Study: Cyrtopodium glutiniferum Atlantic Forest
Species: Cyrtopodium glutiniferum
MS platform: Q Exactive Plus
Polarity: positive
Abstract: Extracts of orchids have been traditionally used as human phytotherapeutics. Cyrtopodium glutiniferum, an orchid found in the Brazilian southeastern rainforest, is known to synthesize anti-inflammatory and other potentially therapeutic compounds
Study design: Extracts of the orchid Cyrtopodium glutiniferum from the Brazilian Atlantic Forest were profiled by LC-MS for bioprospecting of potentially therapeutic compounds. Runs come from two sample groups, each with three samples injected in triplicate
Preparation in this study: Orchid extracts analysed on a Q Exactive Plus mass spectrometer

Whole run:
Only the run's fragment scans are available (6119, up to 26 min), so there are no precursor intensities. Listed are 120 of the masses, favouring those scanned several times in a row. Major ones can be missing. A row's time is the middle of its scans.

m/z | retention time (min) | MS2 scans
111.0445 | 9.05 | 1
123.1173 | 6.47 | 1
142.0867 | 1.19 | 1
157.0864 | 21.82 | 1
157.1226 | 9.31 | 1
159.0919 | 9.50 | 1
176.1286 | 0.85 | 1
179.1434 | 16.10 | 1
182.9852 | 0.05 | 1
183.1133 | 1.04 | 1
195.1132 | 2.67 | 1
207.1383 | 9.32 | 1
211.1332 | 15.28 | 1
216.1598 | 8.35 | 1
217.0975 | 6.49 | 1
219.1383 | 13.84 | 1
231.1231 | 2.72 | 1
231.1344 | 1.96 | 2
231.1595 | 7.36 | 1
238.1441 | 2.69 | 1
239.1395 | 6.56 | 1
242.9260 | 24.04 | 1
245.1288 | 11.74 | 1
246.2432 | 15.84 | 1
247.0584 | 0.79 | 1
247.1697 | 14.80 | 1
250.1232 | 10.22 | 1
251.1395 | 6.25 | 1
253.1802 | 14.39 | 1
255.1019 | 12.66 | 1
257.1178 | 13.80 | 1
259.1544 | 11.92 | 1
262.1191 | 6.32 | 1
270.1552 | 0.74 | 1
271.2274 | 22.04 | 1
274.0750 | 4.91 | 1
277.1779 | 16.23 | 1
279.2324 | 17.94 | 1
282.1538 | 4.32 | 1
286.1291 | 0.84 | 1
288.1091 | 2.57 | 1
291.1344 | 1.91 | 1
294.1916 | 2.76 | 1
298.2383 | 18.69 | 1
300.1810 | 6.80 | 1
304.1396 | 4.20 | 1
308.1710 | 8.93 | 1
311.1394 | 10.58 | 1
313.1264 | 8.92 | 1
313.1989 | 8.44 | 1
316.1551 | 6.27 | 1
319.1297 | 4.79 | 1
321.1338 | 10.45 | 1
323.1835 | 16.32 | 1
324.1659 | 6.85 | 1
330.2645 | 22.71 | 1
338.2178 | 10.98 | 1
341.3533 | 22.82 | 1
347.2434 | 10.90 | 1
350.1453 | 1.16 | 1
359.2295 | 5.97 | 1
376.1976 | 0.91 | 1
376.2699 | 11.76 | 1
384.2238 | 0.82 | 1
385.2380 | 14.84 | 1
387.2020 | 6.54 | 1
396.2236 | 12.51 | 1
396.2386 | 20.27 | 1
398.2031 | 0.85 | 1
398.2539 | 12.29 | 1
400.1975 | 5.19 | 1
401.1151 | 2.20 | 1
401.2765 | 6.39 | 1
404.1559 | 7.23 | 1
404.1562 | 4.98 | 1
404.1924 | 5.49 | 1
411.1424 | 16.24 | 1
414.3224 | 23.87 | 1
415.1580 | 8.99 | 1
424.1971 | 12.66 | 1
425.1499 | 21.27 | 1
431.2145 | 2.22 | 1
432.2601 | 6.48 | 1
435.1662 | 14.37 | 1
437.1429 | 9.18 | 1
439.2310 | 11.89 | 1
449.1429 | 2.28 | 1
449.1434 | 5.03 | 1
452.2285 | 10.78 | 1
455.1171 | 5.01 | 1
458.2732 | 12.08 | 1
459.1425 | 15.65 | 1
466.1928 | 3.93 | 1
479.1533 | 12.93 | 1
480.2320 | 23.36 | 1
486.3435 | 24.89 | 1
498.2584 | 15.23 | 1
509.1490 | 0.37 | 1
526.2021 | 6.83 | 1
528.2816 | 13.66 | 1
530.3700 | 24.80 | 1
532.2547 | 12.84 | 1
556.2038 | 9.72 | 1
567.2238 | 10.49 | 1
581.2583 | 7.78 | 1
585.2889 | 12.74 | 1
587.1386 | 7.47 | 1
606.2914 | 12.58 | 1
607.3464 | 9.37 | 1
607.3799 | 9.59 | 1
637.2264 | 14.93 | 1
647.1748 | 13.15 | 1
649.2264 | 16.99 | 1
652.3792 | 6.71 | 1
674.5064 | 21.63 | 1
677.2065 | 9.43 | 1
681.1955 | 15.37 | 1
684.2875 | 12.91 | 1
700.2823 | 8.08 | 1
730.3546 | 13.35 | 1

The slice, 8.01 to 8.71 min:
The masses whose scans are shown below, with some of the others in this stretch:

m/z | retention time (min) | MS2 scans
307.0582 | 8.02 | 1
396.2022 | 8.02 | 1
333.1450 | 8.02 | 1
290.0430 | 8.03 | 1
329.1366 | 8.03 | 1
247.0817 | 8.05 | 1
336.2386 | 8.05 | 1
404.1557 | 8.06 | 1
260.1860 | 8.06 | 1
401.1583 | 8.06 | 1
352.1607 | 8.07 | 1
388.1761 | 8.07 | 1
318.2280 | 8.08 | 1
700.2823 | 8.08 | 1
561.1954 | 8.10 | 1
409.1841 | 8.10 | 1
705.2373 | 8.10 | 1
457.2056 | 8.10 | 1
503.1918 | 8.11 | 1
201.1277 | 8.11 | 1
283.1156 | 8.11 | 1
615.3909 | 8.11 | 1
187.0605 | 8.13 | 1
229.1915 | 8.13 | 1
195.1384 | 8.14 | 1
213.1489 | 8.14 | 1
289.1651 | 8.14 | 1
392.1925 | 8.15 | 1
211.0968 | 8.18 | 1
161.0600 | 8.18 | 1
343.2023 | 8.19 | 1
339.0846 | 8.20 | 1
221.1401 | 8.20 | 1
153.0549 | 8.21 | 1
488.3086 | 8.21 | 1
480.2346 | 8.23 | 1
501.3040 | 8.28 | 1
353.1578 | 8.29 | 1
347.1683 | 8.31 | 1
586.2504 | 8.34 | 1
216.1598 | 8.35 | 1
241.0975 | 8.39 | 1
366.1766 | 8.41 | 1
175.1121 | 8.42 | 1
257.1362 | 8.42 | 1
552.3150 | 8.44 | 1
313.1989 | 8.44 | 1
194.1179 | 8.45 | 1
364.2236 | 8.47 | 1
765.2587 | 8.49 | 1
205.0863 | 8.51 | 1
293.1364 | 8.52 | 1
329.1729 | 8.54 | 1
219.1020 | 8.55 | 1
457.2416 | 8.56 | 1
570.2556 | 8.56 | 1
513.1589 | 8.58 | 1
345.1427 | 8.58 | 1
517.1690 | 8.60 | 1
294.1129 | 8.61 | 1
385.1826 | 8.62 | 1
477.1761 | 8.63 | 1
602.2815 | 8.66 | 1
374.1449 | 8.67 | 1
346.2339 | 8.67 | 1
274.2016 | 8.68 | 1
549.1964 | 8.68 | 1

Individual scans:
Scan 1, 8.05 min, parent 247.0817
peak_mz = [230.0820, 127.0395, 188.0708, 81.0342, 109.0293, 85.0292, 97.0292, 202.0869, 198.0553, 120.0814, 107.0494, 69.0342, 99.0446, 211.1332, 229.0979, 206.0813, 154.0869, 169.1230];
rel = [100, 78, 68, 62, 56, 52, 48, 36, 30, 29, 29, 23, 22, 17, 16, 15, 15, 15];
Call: Mass differences fit C6H10O5 to 85.0292. Low-mass fragments fit 154.0869 C8H12NO2+, 127.0395 C6H7O3+, 120.0814 C8H10N+, 109.0293 C6H5O2+, 107.0494 C7H7O+, 99.0446 C5H7O2+, 97.0292 C5H5O2+, 85.0292 C4H5O2+, 81.0342 C5H5O+, 69.0342 C4H5O+.

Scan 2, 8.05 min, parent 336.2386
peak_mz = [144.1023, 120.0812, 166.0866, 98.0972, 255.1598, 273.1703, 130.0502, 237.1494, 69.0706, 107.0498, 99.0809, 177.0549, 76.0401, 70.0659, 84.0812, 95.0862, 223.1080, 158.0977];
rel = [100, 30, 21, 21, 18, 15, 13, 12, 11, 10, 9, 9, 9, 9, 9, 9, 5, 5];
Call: Best ion formula, uncertain: C16H34NO6+. This spectrum alone may not be enough to confirm it. Confidence 0.56.
Peak assignments: 69.0706 C5H9+; 95.0862 C7H11+; 99.0809 C6H11O+; 107.0498 C7H7O+; 158.0977 C11H12N+; 166.0866 C9H12NO2+; 237.1494 C14H21O3+; 255.1598 C14H23O4+; 273.1703 C14H25O5+

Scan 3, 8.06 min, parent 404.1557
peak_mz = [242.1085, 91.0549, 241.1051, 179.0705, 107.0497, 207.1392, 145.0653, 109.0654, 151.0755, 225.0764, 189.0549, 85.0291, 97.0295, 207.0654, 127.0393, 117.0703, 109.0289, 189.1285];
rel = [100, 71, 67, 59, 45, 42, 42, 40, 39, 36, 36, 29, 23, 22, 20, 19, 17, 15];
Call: Low-mass fragments fit 145.0653 C10H9O+, 127.0393 C6H7O3+, 117.0703 C9H9+, 109.0654 C7H9O+, 109.0289 C6H5O2+, 107.0497 C7H7O+, 91.0549 C7H7+, 85.0291 C4H5O2+.

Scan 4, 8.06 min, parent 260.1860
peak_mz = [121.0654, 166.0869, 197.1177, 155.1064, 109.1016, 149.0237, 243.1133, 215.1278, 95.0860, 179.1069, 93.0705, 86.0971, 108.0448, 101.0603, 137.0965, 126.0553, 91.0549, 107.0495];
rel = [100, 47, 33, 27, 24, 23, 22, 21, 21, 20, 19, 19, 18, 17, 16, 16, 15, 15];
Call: Best ion formula, uncertain: C13H26NO4+. This spectrum alone may not be enough to confirm it. Confidence 0.60.
Peak assignments: 91.0549 C7H7+; 93.0705 C7H9+; 95.0860 C7H11+; 101.0603 C5H9O2+; 107.0495 C7H7O+; 109.1016 C8H13+; 121.0654 C8H9O+; 137.0965 C9H13O+; 179.1069 C11H15O2+; 197.1177 C11H17O3+

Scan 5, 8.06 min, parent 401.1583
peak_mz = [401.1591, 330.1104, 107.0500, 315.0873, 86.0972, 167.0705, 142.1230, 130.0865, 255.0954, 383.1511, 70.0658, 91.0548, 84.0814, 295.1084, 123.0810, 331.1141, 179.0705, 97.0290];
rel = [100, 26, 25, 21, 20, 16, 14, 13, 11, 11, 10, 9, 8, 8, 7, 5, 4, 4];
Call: Low-mass fragments fit 142.1230 C8H16NO+, 123.0810 C8H11O+, 107.0500 C7H7O+, 97.0290 C5H5O2+, 91.0548 C7H7+, 86.0972 C5H12N+, 84.0814 C5H10N+, 70.0658 C4H8N+.

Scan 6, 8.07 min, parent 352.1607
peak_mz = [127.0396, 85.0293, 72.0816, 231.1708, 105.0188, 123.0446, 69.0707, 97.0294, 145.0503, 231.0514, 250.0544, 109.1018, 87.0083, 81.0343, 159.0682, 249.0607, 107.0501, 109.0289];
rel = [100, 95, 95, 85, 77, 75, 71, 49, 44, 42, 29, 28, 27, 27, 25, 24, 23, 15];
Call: Ion C14H26NO9+, likely [M+H]+ of C14H25NO9; structure open. Confidence 0.74.
Candidates for C14H25NO9 [M+H]+, with the chance of each: COC1OC(COC(=O)CNC(=O)OC(C)(C)C)C(O)C(O)C1O, p=0.14; not listed, p=0.86
Peak assignments: 69.0707 C5H9+; 72.0816 C4H10N+; 81.0343 C5H5O+; 85.0293 C4H5O2+; 87.0083 C3H3O3+; 97.0294 C5H5O2+; 105.0188 C3H5O4+; 107.0501 C7H7O+; 109.0289 C6H5O2+; 109.1018 C8H13+; 123.0446 C7H7O2+; 127.0396 C6H7O3+; 145.0503 C6H9O4+; 159.0682 C10H9NO+•

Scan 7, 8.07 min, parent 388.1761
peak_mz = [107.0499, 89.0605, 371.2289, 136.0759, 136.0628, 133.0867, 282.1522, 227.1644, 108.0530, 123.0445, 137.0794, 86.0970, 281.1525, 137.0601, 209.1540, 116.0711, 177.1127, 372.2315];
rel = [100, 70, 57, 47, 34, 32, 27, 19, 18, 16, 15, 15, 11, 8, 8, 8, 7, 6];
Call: Low-mass fragments fit 136.0628 C5H6N5+, 133.0867 C6H13O3+, 123.0445 C7H7O2+, 116.0711 C5H10NO2+, 107.0499 C7H7O+, 89.0605 C4H9O2+, 86.0970 C5H12N+.

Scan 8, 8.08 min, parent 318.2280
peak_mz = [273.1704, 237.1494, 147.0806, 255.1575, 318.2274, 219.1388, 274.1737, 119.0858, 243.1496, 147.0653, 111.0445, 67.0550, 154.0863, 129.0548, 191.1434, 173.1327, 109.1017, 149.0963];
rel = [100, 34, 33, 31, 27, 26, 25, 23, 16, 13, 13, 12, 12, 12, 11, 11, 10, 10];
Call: Mass differences fit C2H7N to 273.1704. Low-mass fragments fit 129.0548 C6H9O3+, 111.0445 C6H7O2+, 109.1017 C8H13+, 67.0550 C5H7+.

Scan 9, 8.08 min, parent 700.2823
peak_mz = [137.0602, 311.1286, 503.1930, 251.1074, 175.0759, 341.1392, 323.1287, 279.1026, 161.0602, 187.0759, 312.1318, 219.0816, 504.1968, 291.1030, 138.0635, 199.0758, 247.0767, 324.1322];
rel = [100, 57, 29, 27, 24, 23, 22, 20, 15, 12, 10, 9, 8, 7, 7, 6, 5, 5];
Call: Tentatively COc1cc(C2Oc3c(OC)cc(C=CCOC4OC(CO)C(O)C(O)C4O)cc3C2CO)ccc1OC1OC(CO)C(O)C(O)C1O or a related isomer (C32H42O16, [M+NH4]+). Confidence 0.52. Likely class: 2-arylbenzofuran flavonoids.
Peak assignments: 137.0602 C8H9O2+; 161.0602 C10H9O2+; 175.0759 C11H11O2+; 187.0759 C12H11O2+; 199.0758 C13H11O2+; 219.0816 C16H11O+; 247.0767 C17H11O2+; 251.1074 C17H15O2+; 279.1026 C18H15O3+; 291.1030 C19H15O3+; 311.1286 C19H19O4+; 323.1287 C20H19O4+; 503.1930 C26H31O10+

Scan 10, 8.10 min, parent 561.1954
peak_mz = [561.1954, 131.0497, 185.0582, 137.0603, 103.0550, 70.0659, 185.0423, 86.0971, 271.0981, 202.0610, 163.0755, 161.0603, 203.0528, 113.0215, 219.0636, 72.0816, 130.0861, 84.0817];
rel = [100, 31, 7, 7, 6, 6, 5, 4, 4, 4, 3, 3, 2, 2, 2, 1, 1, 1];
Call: Low-mass fragments fit 103.0550 C8H7+, 86.0971 C5H12N+, 70.0659 C4H8N+.

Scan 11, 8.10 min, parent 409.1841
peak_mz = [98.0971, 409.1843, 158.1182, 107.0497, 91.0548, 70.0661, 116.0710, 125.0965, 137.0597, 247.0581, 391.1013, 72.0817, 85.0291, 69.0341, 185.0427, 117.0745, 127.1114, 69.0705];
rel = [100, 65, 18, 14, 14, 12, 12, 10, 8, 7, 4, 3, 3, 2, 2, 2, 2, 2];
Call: Low-mass fragments fit 158.1182 C8H16NO2+, 125.0965 C8H13O+, 116.0710 C5H10NO2+, 107.0497 C7H7O+, 98.0971 C6H12N+, 91.0548 C7H7+.

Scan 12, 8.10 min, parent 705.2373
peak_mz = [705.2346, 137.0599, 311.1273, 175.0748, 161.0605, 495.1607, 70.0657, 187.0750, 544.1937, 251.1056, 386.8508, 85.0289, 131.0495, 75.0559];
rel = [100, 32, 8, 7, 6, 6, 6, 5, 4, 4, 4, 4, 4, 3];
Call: Comes out with scan 9, and the two masses fit one molecule, C32H42O16, as [M+NH4]+ there and [M+Na]+ here. Going by this scan only: Low-mass fragments fit 131.0495 C9H7O+, 85.0289 C4H5O2+, 75.0559 C2H7N2O+, 70.0657 C4H8N+.

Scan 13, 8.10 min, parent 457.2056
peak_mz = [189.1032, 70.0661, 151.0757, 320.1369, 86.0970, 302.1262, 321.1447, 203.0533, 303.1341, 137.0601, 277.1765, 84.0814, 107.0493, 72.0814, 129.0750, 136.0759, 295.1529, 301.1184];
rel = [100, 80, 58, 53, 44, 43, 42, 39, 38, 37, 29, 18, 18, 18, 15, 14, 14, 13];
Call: Mass differences fit C6H10O5 to 295.1529. Low-mass fragments fit 107.0493 C7H7O+, 86.0970 C5H12N+, 84.0814 C5H10N+, 72.0814 C4H10N+.

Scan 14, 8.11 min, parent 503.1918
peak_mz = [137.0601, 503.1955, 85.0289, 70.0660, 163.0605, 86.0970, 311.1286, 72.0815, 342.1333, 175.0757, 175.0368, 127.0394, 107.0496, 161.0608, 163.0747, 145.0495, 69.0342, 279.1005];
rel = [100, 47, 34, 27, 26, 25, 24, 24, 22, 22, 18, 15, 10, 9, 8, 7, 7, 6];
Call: Low-mass fragments fit 127.0394 C6H7O3+, 107.0496 C7H7O+, 86.0970 C5H12N+, 85.0289 C4H5O2+, 72.0815 C4H10N+, 69.0342 C4H5O+.

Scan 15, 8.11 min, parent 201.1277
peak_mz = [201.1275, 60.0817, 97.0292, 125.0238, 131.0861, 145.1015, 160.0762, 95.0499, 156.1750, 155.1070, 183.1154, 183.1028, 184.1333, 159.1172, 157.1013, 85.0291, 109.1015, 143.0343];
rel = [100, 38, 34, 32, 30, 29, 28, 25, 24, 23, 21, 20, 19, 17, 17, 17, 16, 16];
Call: Mass differences fit C2H2O to 159.1172. Low-mass fragments fit 159.1172 C12H15+, 145.1015 C11H13+, 131.0861 C10H11+, 109.1015 C8H13+, 95.0499 C6H7O+.

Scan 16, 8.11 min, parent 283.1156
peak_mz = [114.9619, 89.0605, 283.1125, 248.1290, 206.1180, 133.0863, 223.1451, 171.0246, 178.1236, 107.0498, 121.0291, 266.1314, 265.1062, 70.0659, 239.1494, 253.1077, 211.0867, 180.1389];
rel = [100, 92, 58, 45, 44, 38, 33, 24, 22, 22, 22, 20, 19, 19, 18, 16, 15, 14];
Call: Mass differences fit H2O to 265.1062. Low-mass fragments fit 133.0863 C6H13O3+, 107.0498 C7H7O+, 89.0605 C4H9O2+, 70.0659 C4H8N+.

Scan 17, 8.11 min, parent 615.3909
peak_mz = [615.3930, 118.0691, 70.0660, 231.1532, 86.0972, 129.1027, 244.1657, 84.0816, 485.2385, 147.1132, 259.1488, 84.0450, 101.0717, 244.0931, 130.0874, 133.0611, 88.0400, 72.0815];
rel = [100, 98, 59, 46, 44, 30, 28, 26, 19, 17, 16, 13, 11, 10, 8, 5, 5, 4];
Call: Low-mass fragments fit 147.1132 C6H15N2O2+, 130.0874 C6H12NO2+, 129.1027 C6H13N2O+, 101.0717 C4H9N2O+, 86.0972 C5H12N+, 84.0816 C5H10N+, 84.0450 C4H6NO+, 70.0660 C4H8N+.

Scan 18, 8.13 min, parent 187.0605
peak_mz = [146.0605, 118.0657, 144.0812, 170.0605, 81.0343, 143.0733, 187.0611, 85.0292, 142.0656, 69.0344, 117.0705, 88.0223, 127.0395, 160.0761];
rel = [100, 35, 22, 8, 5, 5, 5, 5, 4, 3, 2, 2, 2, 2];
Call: Ion formula C8H11O5+; adduct and structure open. A better scan would help confirm this. Much of the strong signal is not assigned to this ion.

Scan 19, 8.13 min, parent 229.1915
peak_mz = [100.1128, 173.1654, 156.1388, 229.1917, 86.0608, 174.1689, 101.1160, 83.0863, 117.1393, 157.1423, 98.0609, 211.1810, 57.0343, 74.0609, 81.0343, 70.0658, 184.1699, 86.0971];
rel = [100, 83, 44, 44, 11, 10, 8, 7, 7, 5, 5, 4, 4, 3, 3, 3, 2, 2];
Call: Likely N-[6-(propanoylamino)hexyl]propanamide, CCC(=O)NCCCCCCNC(=O)CC (C12H24N2O2, [M+H]+). Confidence 0.72. Likely class: Carboxylic acids and derivatives.
Candidates for C12H24N2O2 [M+H]+, with the chance of each: N-[6-(propanoylamino)hexyl]propanamide, CCC(=O)NCCCCCCNC(=O)CC, p=0.72; not listed, p=0.28
Peak assignments: 83.0863 C6H11+; 86.0608 C4H8NO+; 98.0609 C5H8NO+; 100.1128 C6H14N+; 117.1393 C6H17N2+; 156.1388 C9H18NO+; 173.1654 C9H21N2O+; 211.1810 C12H23N2O+; 229.1917 C12H25N2O2+ precursor

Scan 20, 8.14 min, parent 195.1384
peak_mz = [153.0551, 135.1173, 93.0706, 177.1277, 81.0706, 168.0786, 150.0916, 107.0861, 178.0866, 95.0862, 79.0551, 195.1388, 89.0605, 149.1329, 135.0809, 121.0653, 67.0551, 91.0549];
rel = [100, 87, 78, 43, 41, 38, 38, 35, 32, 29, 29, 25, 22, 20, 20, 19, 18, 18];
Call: Ion C12H19O2+, likely [M+H]+ of C12H18O2; structure open. Confidence 0.84.
Peak assignments: 67.0551 C5H7+; 79.0551 C6H7+; 81.0706 C6H9+; 91.0549 C7H7+; 93.0706 C7H9+; 95.0862 C7H11+; 107.0861 C8H11+; 121.0653 C8H9O+; 135.0809 C9H11O+; 135.1173 C10H15+; 149.1329 C11H17+; 177.1277 C12H17O+; 195.1388 C12H19O2+ precursor

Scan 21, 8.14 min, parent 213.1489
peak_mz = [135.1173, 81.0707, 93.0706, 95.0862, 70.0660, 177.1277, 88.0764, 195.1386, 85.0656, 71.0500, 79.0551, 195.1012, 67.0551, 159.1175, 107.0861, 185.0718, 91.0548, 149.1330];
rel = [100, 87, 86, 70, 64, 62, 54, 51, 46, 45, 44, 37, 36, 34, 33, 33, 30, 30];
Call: Mass differences fit H2O to 195.1386, 2 H2O to 177.1277, 3 H2O to 159.1175, CH2O2 + H2O to 149.1330. Low-mass fragments fit 149.1330 C11H17+, 135.1173 C10H15+, 107.0861 C8H11+, 95.0862 C7H11+, 93.0706 C7H9+, 85.0656 C5H9O+, 81.0707 C6H9+, 79.0551 C6H7+, 71.0500 C4H7O+, 67.0551 C5H7+.

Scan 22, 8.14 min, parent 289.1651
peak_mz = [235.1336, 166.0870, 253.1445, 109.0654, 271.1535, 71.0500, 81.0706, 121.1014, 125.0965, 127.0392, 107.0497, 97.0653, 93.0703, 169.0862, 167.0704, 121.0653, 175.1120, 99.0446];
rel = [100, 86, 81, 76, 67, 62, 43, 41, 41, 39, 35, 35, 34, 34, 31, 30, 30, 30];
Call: Best ion formula, uncertain: C14H25O6+. Confidence 0.88.
Peak assignments: 71.0500 C4H7O+; 81.0706 C6H9+; 93.0703 C7H9+; 97.0653 C6H9O+; 99.0446 C5H7O2+; 107.0497 C7H7O+; 109.0654 C7H9O+; 121.0653 C8H9O+; 121.1014 C9H13+; 125.0965 C8H13O+; 127.0392 C6H7O3+; 169.0862 C9H13O3+; 175.1120 C12H15O+; 235.1336 C14H19O3+; 253.1445 C14H21O4+

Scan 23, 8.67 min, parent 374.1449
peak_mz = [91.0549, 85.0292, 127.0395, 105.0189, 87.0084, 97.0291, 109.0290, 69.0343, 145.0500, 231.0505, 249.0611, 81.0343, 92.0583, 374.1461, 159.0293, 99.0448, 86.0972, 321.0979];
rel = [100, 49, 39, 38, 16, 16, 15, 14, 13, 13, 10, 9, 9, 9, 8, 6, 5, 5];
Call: Ion formula C16H24NO9+; adduct and structure open. Confidence 1.00. Likely class: Organooxygen compounds.
Peak assignments: 69.0343 C4H5O+; 81.0343 C5H5O+; 85.0292 C4H5O2+; 87.0084 C3H3O3+; 91.0549 C7H7+; 97.0291 C5H5O2+; 99.0448 C5H7O2+; 105.0189 C3H5O4+; 109.0290 C6H5O2+; 127.0395 C6H7O3+; 145.0500 C6H9O4+; 159.0293 C6H7O5+; 231.0505 C9H11O7+; 249.0611 C9H13O8+; 321.0979 C16H17O7+; 374.1461 C16H24NO9+ precursor

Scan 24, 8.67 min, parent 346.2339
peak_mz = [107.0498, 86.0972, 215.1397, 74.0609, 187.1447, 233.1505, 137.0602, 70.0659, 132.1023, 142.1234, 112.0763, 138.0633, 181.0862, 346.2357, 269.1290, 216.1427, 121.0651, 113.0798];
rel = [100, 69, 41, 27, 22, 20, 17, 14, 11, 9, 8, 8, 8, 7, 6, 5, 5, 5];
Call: Ion C16H32N3O5+, likely [M+H]+ of C16H31N3O5; structure open. Confidence 0.99.
Peak assignments: 70.0659 C4H8N+; 74.0609 C3H8NO+; 86.0972 C5H12N+; 107.0498 C7H7O+; 112.0763 C6H10NO+; 121.0651 C8H9O+; 132.1023 C6H14NO2+; 137.0602 C8H9O2+; 142.1234 C8H16NO+; 181.0862 C10H13O3+; 187.1447 C9H19N2O2+; 215.1397 C10H19N2O3+; 233.1505 C10H21N2O4+; 346.2357 C16H32N3O5+ precursor

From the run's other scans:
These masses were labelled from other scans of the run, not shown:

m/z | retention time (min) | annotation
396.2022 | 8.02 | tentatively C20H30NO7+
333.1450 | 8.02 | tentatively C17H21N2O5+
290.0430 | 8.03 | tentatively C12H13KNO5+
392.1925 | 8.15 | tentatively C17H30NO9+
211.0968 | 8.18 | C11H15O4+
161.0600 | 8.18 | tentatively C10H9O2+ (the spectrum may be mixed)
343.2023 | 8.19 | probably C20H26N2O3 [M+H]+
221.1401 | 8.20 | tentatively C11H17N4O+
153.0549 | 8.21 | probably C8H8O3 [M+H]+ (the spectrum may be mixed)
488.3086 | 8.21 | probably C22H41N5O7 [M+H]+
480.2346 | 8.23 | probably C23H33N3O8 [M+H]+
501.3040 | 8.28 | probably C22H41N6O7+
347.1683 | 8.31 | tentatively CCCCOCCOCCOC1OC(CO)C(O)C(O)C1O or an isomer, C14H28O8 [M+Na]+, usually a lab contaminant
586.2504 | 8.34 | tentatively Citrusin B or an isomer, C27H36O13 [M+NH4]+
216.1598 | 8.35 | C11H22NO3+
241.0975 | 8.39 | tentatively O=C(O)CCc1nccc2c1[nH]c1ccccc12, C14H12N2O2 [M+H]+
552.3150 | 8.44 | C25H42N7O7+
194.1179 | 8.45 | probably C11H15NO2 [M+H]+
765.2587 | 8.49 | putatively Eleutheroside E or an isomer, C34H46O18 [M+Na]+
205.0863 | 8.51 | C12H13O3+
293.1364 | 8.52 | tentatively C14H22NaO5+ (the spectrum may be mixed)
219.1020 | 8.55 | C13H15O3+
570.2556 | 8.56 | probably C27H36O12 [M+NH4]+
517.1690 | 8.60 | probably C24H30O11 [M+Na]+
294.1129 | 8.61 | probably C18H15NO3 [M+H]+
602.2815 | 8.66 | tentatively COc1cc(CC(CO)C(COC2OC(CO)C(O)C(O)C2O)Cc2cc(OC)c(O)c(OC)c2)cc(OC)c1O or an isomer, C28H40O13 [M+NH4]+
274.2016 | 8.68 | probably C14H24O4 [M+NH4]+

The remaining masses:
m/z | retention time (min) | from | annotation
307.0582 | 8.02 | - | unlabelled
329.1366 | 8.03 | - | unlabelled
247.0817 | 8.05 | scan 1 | unlabelled
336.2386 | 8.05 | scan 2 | tentatively C16H34NO6+
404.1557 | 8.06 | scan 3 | unlabelled
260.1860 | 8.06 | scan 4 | tentatively C13H26NO4+
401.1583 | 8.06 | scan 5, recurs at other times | unlabelled (perhaps background, or a peak's tail)
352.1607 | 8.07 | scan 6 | probably C14H25NO9 [M+H]+
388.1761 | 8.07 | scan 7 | unlabelled
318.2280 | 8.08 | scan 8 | unlabelled
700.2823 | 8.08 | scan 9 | tentatively COc1cc(C2Oc3c(OC)cc(C=CCOC4OC(CO)C(O)C(O)C4O)cc3C2CO)ccc1OC1OC(CO)C(O)C(O)C1O or an isomer, C32H42O16 [M+NH4]+
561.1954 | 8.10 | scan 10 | unlabelled
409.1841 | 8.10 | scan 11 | unlabelled
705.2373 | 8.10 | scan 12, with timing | probably [M+Na]+ of the molecule that gives 700.2823 (C32H42O16)
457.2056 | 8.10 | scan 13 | unlabelled
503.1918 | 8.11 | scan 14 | unlabelled
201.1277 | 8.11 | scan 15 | unlabelled
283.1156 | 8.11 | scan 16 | unlabelled
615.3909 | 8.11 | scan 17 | unlabelled
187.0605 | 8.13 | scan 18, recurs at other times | probably C8H11O5+ (the spectrum may be mixed) (perhaps background, or a peak's tail)
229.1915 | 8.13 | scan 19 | likely N-[6-(propanoylamino)hexyl]propanamide, C12H24N2O2 [M+H]+
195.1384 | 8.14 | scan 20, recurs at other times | probably C12H18O2 [M+H]+ (perhaps background, or a peak's tail)
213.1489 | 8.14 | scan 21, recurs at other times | unlabelled (perhaps background, or a peak's tail)
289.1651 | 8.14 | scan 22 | tentatively C14H25O6+
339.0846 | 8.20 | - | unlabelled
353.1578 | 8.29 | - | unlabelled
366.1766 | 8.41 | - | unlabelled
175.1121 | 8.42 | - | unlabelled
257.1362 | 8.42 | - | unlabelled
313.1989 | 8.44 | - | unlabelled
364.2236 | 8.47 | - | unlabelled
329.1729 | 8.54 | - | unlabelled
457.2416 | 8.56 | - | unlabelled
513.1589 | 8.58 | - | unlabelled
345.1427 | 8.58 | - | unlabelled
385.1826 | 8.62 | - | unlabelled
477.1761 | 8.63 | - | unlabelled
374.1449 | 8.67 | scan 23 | C16H24NO9+
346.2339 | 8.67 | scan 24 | probably C16H31N3O5 [M+H]+
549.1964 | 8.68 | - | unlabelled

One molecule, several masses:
- At 8.08 min, 2 masses probably come from one molecule, tentatively COc1cc(C2Oc3c(OC)cc(C=CCOC4OC(CO)C(O)C(O)C4O)cc3C2CO)ccc1OC1OC(CO)C(O)C(O)C1O or an isomer (C32H42O16): 700.2823 [M+NH4]+ and 705.2373 [M+Na]+.